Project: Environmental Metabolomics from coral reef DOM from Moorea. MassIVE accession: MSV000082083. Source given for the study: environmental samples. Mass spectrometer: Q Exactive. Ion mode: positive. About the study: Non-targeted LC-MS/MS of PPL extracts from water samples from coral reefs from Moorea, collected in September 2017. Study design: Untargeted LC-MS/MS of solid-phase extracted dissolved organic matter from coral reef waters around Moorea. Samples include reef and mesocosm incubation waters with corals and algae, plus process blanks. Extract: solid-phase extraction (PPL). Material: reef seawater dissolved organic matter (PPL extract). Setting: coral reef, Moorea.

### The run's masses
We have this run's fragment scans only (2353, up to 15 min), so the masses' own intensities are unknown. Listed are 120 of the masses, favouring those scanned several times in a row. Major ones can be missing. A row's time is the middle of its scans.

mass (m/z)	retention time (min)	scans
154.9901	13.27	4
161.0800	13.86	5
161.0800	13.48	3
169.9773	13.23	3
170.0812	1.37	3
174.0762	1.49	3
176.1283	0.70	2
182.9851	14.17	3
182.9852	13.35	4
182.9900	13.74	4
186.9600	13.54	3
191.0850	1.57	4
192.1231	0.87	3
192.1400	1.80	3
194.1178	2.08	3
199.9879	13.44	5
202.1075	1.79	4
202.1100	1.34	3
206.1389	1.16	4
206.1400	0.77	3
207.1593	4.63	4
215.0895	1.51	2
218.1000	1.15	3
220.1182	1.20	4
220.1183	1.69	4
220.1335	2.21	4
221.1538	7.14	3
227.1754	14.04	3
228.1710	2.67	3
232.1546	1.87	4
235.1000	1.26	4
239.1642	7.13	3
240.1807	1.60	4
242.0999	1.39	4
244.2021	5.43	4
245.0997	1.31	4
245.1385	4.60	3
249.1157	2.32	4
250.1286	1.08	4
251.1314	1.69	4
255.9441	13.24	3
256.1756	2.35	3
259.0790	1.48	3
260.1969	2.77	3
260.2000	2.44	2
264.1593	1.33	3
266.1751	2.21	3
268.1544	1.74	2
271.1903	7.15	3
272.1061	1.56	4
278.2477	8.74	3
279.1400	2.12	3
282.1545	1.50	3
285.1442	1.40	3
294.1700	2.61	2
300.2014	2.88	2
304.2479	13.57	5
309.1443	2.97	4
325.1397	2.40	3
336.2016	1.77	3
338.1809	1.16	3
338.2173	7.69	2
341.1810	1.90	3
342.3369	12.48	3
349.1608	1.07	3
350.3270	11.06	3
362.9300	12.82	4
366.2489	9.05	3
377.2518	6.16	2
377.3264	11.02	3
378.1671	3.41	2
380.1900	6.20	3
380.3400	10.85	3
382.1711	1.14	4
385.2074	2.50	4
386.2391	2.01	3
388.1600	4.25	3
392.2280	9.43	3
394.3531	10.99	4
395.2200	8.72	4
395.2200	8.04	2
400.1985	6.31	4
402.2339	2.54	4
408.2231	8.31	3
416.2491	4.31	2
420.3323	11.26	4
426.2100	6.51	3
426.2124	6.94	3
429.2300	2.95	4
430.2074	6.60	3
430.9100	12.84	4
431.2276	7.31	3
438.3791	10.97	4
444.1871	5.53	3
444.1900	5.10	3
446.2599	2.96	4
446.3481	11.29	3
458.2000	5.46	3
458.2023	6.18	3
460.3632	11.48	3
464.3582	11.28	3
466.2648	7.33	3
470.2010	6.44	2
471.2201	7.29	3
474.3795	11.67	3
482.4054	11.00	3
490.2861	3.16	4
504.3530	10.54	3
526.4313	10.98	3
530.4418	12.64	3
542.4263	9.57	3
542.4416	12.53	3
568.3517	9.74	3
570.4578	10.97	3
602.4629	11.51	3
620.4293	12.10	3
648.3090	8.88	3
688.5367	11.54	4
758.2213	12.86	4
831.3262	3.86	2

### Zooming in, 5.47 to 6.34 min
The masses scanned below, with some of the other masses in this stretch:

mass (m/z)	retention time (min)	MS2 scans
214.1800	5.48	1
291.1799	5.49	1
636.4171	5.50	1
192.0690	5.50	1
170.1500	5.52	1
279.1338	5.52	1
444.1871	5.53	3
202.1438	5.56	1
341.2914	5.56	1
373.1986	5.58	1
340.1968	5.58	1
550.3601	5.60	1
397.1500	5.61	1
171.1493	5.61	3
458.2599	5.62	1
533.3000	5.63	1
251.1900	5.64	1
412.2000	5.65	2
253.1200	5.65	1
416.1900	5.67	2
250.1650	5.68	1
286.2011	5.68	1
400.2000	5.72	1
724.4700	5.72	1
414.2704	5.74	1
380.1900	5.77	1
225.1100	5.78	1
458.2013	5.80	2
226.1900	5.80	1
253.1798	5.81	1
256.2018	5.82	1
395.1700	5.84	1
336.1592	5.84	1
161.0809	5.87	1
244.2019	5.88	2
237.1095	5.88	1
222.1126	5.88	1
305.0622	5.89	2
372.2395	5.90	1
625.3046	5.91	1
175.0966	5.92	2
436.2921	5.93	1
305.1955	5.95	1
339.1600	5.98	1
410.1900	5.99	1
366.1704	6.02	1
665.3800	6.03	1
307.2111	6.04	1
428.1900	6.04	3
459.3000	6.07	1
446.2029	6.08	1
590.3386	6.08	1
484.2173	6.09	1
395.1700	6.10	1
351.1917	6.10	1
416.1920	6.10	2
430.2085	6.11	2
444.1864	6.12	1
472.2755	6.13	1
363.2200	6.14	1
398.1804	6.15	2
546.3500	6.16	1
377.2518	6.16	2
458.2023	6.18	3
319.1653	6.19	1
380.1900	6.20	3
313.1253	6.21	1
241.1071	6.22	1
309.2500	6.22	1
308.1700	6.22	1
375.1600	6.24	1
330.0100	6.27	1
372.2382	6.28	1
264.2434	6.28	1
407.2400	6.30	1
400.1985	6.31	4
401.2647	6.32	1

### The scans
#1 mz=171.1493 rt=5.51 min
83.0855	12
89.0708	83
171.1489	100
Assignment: Ion C9H19N2O+, likely [M+H]+ of C9H18N2O; structure open. Estimated probability 0.93.
Candidates for C9H18N2O [M+H]+, with the chance of each: 2-amino-N-cyclohexylpropanamide, CC(N)C(=O)NC1CCCCC1, p=8% | 2-(methylamino)-N-(1-methylcyclopentyl)acetamide, CNCC(=O)NC1(C)CCCC1, p=4% | 1-Cyclohexyl-3-ethylurea, CCNC(=O)NC1CCCCC1, p=4% | something else, p=84%
Peak formulas, by exact mass: 83.0855 C6H11+ (loss of C3H8N2O) | 89.0708 C3H9N2O+ (loss of C6H10) | 171.1489 C9H19N2O+ precursor

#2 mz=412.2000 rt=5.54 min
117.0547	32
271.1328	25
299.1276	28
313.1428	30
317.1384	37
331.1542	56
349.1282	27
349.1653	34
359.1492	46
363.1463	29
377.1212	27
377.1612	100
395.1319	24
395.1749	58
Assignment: By mass alone: 117.0547 C5H9O3+.

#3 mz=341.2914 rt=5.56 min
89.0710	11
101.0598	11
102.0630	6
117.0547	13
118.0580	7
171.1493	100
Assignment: Ion formula probably C18H37N4O2+. Estimated probability 0.88.
Peak formulas, by exact mass: 89.0710 C3H9N2O+ | 101.0598 C5H9O2+ | 171.1493 C9H19N2O+

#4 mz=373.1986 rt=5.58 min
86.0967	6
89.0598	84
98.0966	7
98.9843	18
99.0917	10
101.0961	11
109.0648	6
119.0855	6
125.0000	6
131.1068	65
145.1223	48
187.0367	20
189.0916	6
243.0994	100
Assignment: Ion C15H34O8P+, likely [M+H]+ of C15H33O8P; structure open. Estimated probability 0.89.
Candidates for C15H33O8P [M+H]+, with the chance of each: CCCCOCCOCCOP(=O)(O)OCCOCCOCCC (in silico), p=10% | something else, p=90%
Peak formulas, by exact mass: 89.0598 C4H9O2+ | 98.9843 H4O4P+ | 101.0961 C6H13O+ | 109.0648 C7H9O+ | 119.0855 C9H11+ | 125.0000 C2H6O4P+ | 131.1068 C7H15O2+ | 145.1223 C8H17O2+ | 187.0367 C4H12O6P+ | 189.0916 C12H13O2+ | 243.0994 C8H20O6P+

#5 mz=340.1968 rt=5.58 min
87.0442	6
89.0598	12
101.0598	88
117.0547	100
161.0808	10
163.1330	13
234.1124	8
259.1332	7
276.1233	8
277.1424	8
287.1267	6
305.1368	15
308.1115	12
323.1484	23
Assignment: Ion C14H30NO8+, likely [M+NH4]+ of C14H26O8; structure open. Estimated probability 0.90.
Peak formulas, by exact mass: 87.0442 C4H7O2+ | 89.0598 C4H9O2+ | 101.0598 C5H9O2+ | 117.0547 C5H9O3+ | 161.0808 C7H13O4+ | 163.1330 C8H19O3+

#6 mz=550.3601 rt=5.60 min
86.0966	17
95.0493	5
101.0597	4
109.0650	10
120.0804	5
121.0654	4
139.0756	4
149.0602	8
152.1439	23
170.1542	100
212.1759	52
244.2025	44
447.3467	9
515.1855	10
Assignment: By mass alone: 170.1542 C10H20NO+, 152.1439 C10H18N+, 109.0650 C7H9O+, 86.0966 C5H12N+.

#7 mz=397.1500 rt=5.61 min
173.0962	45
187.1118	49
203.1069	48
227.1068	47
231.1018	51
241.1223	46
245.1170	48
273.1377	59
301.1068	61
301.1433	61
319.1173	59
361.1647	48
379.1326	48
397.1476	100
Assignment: Ion C19H25O9+, likely [M+H]+ of C19H24O9; structure open. Estimated probability 0.90.
Peak formulas, by exact mass: 173.0962 C12H13O+ | 187.1118 C13H15O+ | 203.1069 C13H15O2+ | 227.1068 C15H15O2+ | 231.1018 C14H15O3+ | 241.1223 C16H17O2+ | 245.1170 C15H17O3+ | 301.1068 C17H17O5+ | 301.1433 C18H21O4+ (loss of CH4O5) | 319.1173 C17H19O6+ (loss of C2H6O3) | 397.1476 C19H25O9+ precursor

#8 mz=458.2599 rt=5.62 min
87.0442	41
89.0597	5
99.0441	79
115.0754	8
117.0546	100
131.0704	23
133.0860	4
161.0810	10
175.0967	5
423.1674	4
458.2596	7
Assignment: Ion C19H40NO11+, likely [M+NH4]+ of C19H36O11; structure open. Estimated probability 0.97. Class: Carboxylic acids and derivatives.
Candidates for C19H36O11 [M+NH4]+, with the chance of each: COC(=O)CCOCCOCCOCCOCCOCCOCCOCCC(=O)O, p=22% | COC(=O)CCOCCOCCOCCOCCOCCOCCOCC(=O)OC, p=14% | something else, p=64%
Peak formulas, by exact mass: 87.0442 C4H7O2+ | 89.0597 C4H9O2+ | 99.0441 C5H7O2+ | 115.0754 C6H11O2+ | 117.0546 C5H9O3+ | 131.0704 C6H11O3+ | 133.0860 C6H13O3+ | 161.0810 C7H13O4+ | 175.0967 C8H15O4+ | 458.2596 C19H40NO11+ precursor

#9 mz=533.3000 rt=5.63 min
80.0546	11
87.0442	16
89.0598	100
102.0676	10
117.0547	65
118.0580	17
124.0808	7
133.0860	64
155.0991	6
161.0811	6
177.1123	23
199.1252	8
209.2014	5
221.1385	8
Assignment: [M+NH4]+ of C22H42O13; a weak lead is COC(=O)COCCOCCOCCOCCOCCOCCOCCOCCOCC(=O)OC or something close to it. Estimated probability 0.50. Class: Carboxylic acids and derivatives. What was isolated is the M+1 isotope of that ion.

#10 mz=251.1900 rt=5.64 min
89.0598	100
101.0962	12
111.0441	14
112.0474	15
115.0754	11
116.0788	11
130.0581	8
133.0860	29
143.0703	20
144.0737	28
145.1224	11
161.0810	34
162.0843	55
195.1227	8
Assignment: By mass alone: 101.0962 C6H13O+.

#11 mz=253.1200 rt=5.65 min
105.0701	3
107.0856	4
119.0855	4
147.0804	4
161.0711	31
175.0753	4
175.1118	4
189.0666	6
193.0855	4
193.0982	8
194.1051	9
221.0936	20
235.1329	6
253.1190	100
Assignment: Losses from the precursor: CH4O to 221.0936, C2H4O2 to 193.0982. By mass alone: 119.0855 C9H11+, 107.0856 C8H11+, 105.0701 C8H9+.

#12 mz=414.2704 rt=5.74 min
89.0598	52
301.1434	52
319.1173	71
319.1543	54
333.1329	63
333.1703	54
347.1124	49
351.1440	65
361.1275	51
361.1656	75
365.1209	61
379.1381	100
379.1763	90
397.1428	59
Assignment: Composition C18H40NO9+; not identified further. This scan alone may not settle the call. Much of the strong signal is not assigned to this ion.

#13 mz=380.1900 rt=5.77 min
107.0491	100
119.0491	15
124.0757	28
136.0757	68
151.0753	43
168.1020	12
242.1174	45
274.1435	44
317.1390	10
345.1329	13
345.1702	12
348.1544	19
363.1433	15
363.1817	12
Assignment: Candidate ion formulas, none certain: C20H30NO4S+ 0.15. By mass alone: 168.1020 C9H14NO2+, 151.0753 C9H11O2+, 136.0757 C8H10NO+, 124.0757 C7H10NO+, 107.0491 C7H7O+.

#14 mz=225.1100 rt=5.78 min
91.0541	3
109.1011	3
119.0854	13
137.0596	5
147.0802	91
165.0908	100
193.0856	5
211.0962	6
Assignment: Candidate ion formulas, none certain: C10H18NaO4+ 0.15. By mass alone: 147.0802 C10H11O+.

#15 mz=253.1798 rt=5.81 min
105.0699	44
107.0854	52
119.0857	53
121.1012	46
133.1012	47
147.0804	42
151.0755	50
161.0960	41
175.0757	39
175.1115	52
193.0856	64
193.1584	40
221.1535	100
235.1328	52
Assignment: Ion C15H25O3+, likely [M+H]+ of C15H24O3; structure open. Estimated probability 0.87.
Peak formulas, by exact mass: 105.0699 C8H9+ | 107.0854 C8H11+ | 119.0857 C9H11+ | 121.1012 C9H13+ | 133.1012 C10H13+ | 151.0755 C9H11O2+ | 175.1115 C12H15O+ | 193.1584 C13H21O+ (loss of C2H4O2) | 221.1535 C14H21O2+ (loss of CH4O)

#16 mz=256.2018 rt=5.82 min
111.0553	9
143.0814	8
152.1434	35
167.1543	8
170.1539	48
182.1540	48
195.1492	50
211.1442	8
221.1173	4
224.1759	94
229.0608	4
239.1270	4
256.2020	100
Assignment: Candidate ion formulas, none certain: C13H26N3O2+ 0.48. Losses from the precursor: CH4O to 224.1759. By mass alone: 170.1539 C10H20NO+, 167.1543 C10H19N2+, 152.1434 C10H18N+, 143.0814 C6H11N2O2+, 111.0553 C5H7N2O+.

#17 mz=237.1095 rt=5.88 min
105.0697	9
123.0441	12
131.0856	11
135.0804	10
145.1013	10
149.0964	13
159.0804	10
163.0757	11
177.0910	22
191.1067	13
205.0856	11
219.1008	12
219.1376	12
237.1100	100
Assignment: Ion formula probably C11H18NaO4+. Another ion of the same compound would help confirm this. Estimated probability 0.77.
Peak formulas, by exact mass: 105.0697 C8H9+ | 123.0441 C7H7O2+ | 131.0856 C10H11+ | 135.0804 C9H11O+ | 145.1013 C11H13+ | 149.0964 C10H13O+ | 159.0804 C11H11O+ | 163.0757 C10H11O2+ | 177.0910 C11H13O2+ | 237.1100 C11H18NaO4+ precursor

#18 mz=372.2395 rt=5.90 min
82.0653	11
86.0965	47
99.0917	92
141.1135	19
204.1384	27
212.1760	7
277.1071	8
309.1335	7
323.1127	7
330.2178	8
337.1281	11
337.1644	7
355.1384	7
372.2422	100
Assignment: Candidate ion formulas, none certain: C20H30N5O2+ 0.27. By mass alone: 141.1135 C6H13N4+, 99.0917 C5H11N2+, 86.0965 C5H12N+, 82.0653 C5H8N+.

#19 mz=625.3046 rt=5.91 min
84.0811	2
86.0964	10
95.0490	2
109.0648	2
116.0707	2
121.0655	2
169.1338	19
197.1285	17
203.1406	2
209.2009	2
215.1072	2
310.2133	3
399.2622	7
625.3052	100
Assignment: By mass alone: 169.1338 C9H17N2O+, 116.0707 C5H10NO2+, 109.0648 C7H9O+, 95.0490 C6H7O+, 86.0964 C5H12N+, 84.0811 C5H10N+.

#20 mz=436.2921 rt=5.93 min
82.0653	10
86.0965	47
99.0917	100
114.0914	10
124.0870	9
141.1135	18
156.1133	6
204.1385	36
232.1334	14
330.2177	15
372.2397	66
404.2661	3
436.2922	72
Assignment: Candidate ion formulas, none certain: C22H38N5O4+ 0.50. By mass alone: 156.1133 C7H14N3O+, 141.1135 C6H13N4+, 124.0870 C6H10N3+, 114.0914 C6H12NO+, 99.0917 C5H11N2+, 86.0965 C5H12N+, 82.0653 C5H8N+.

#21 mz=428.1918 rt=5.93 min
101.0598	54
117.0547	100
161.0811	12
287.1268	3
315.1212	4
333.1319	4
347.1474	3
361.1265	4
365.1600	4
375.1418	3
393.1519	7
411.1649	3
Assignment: Ion C20H30NO9+, likely [M+NH4]+ of C20H26O9; structure open. This scan alone may not settle the call. Estimated probability 0.83.
Peak formulas, by exact mass: 101.0598 C5H9O2+ | 117.0547 C5H9O3+ | 161.0811 C7H13O4+

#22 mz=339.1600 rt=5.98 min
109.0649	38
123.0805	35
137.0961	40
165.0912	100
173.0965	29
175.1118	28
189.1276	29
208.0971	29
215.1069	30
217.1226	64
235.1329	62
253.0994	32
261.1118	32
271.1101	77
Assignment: Ion formula probably C21H23O4+. Possibly formed in the source. Estimated probability 0.53.
Peak formulas, by exact mass: 109.0649 C7H9O+ | 123.0805 C8H11O+ | 137.0961 C9H13O+ | 165.0912 C10H13O2+ | 173.0965 C12H13O+ | 175.1118 C12H15O+ | 189.1276 C13H17O+ | 215.1069 C14H15O2+ | 217.1226 C14H17O2+ | 235.1329 C14H19O3+ | 261.1118 C15H17O4+ (loss of C6H6)

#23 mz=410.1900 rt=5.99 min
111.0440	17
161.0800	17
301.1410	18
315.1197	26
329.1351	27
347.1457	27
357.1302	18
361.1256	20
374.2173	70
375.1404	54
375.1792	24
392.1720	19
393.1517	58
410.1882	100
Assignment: By mass alone: 111.0440 C6H7O2+.

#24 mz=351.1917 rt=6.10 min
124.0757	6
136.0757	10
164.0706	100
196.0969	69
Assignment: Ion formula probably C18H27N2O5+. Estimated probability 0.75.
Peak formulas, by exact mass: 124.0757 C7H10NO+ | 136.0757 C8H10NO+ | 164.0706 C9H10NO2+ | 196.0969 C10H14NO3+

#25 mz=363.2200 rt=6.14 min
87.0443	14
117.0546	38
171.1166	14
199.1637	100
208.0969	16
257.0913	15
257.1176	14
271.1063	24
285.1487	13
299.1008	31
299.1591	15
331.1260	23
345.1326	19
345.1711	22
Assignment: By mass alone: 171.1166 C13H15+, 117.0546 C5H9O3+, 87.0443 C4H7O2+.

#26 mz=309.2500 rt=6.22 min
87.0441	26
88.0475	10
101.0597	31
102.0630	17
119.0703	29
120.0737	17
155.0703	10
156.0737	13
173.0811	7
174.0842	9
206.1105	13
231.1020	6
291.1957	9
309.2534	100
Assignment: By mass alone: 101.0597 C5H9O2+, 87.0441 C4H7O2+.

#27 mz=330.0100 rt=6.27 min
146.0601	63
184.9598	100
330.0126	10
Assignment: Candidate ion formulas, none certain: C12H12NO6S2+ 0.23.

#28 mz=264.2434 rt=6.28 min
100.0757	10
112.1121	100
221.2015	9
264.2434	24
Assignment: Ion formula probably C16H30N3+. Estimated probability 0.57.
Peak formulas, by exact mass: 112.1121 C7H14N+ | 221.2015 C14H25N2+ (loss of C2H5N) | 264.2434 C16H30N3+ precursor

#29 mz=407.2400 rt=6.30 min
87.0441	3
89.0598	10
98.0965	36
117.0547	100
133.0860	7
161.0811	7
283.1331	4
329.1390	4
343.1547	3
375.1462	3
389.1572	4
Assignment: By mass alone: 161.0811 C7H13O4+, 133.0860 C6H13O3+, 117.0547 C5H9O3+, 98.0965 C6H12N+, 89.0598 C4H9O2+.

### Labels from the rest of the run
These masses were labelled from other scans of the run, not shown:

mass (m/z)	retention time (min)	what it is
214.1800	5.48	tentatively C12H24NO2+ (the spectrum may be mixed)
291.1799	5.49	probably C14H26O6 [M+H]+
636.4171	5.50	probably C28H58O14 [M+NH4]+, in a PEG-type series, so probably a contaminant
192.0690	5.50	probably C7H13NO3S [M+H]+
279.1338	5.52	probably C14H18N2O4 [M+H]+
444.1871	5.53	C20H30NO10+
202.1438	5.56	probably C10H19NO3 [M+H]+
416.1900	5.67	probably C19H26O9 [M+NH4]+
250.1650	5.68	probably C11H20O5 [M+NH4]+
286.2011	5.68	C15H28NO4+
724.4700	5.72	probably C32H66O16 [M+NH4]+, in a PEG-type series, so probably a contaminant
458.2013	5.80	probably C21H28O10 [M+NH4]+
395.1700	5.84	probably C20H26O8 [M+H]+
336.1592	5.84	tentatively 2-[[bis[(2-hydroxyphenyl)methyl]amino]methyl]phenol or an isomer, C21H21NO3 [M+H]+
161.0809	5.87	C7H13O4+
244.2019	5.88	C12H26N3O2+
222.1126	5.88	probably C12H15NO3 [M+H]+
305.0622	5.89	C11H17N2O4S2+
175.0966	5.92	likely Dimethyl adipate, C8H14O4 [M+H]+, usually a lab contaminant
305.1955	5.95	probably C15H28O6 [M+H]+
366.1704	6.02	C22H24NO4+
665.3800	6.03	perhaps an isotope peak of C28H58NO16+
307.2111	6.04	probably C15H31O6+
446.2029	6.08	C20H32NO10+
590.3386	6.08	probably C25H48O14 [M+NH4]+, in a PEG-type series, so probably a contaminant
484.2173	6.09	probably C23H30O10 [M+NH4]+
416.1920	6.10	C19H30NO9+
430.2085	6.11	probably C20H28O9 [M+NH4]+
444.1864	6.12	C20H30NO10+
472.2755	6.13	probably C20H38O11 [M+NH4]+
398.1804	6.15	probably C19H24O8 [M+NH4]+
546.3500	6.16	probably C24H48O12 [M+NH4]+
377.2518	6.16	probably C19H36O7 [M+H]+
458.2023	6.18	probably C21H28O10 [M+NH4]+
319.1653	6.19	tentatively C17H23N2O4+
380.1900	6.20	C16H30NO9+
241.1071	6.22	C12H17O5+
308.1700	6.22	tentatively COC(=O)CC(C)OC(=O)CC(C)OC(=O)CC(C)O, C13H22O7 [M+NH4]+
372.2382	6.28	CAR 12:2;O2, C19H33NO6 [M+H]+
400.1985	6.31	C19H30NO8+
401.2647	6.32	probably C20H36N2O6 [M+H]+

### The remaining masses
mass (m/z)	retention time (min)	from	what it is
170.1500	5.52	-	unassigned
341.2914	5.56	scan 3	tentatively C18H37N4O2+
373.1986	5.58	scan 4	probably C15H33O8P [M+H]+
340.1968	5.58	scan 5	probably C14H26O8 [M+NH4]+
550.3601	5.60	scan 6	unassigned
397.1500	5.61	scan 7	probably C19H24O9 [M+H]+
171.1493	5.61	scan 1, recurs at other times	probably C9H18N2O [M+H]+ (perhaps background, or a peak's tail)
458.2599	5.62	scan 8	probably C19H36O11 [M+NH4]+, in a PEG-type series, so probably a contaminant
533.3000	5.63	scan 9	perhaps an isotope peak of C22H46NO13+
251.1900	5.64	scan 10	unassigned
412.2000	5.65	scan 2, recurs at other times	unassigned (perhaps background, or a peak's tail)
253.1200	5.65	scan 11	unassigned
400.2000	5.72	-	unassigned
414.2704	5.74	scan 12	probably C18H40NO9+ (the spectrum may be mixed), in a PEG-type series, so probably a contaminant
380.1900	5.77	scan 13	unassigned
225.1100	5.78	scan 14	unassigned
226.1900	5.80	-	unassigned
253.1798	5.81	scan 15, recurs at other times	probably C15H24O3 [M+H]+ (perhaps background, or a peak's tail)
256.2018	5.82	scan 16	unassigned
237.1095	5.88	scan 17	tentatively C11H18NaO4+
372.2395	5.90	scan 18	unassigned
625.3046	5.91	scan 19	unassigned
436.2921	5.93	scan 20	unassigned
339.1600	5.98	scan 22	tentatively C21H23O4+
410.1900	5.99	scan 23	unassigned
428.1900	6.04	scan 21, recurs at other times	probably C20H26O9 [M+NH4]+ (perhaps background, or a peak's tail)
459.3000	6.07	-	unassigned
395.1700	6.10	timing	probably [M+H-H2O]+ of the molecule that gives 430.2085 (C20H28O9)
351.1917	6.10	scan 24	tentatively C18H27N2O5+
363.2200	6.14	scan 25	unassigned
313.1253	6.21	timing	probably [M+Na]+ of the molecule that gives 308.1700 (tentatively COC(=O)CC(C)OC(=O)CC(C)OC(=O)CC(C)O)
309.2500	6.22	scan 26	unassigned
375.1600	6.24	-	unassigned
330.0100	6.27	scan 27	unassigned
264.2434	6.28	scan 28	tentatively C16H30N3+
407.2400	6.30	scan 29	unassigned

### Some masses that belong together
- At 6.11 min, 2 masses probably come from one molecule, C20H28O9: 430.2085 [M+NH4]+ and 395.1700 [M+H-H2O]+.
- At 6.22 min, 2 masses probably come from one molecule, tentatively COC(=O)CC(C)OC(=O)CC(C)OC(=O)CC(C)O (C13H22O7): 308.1700 [M+NH4]+ and 313.1253 [M+Na]+.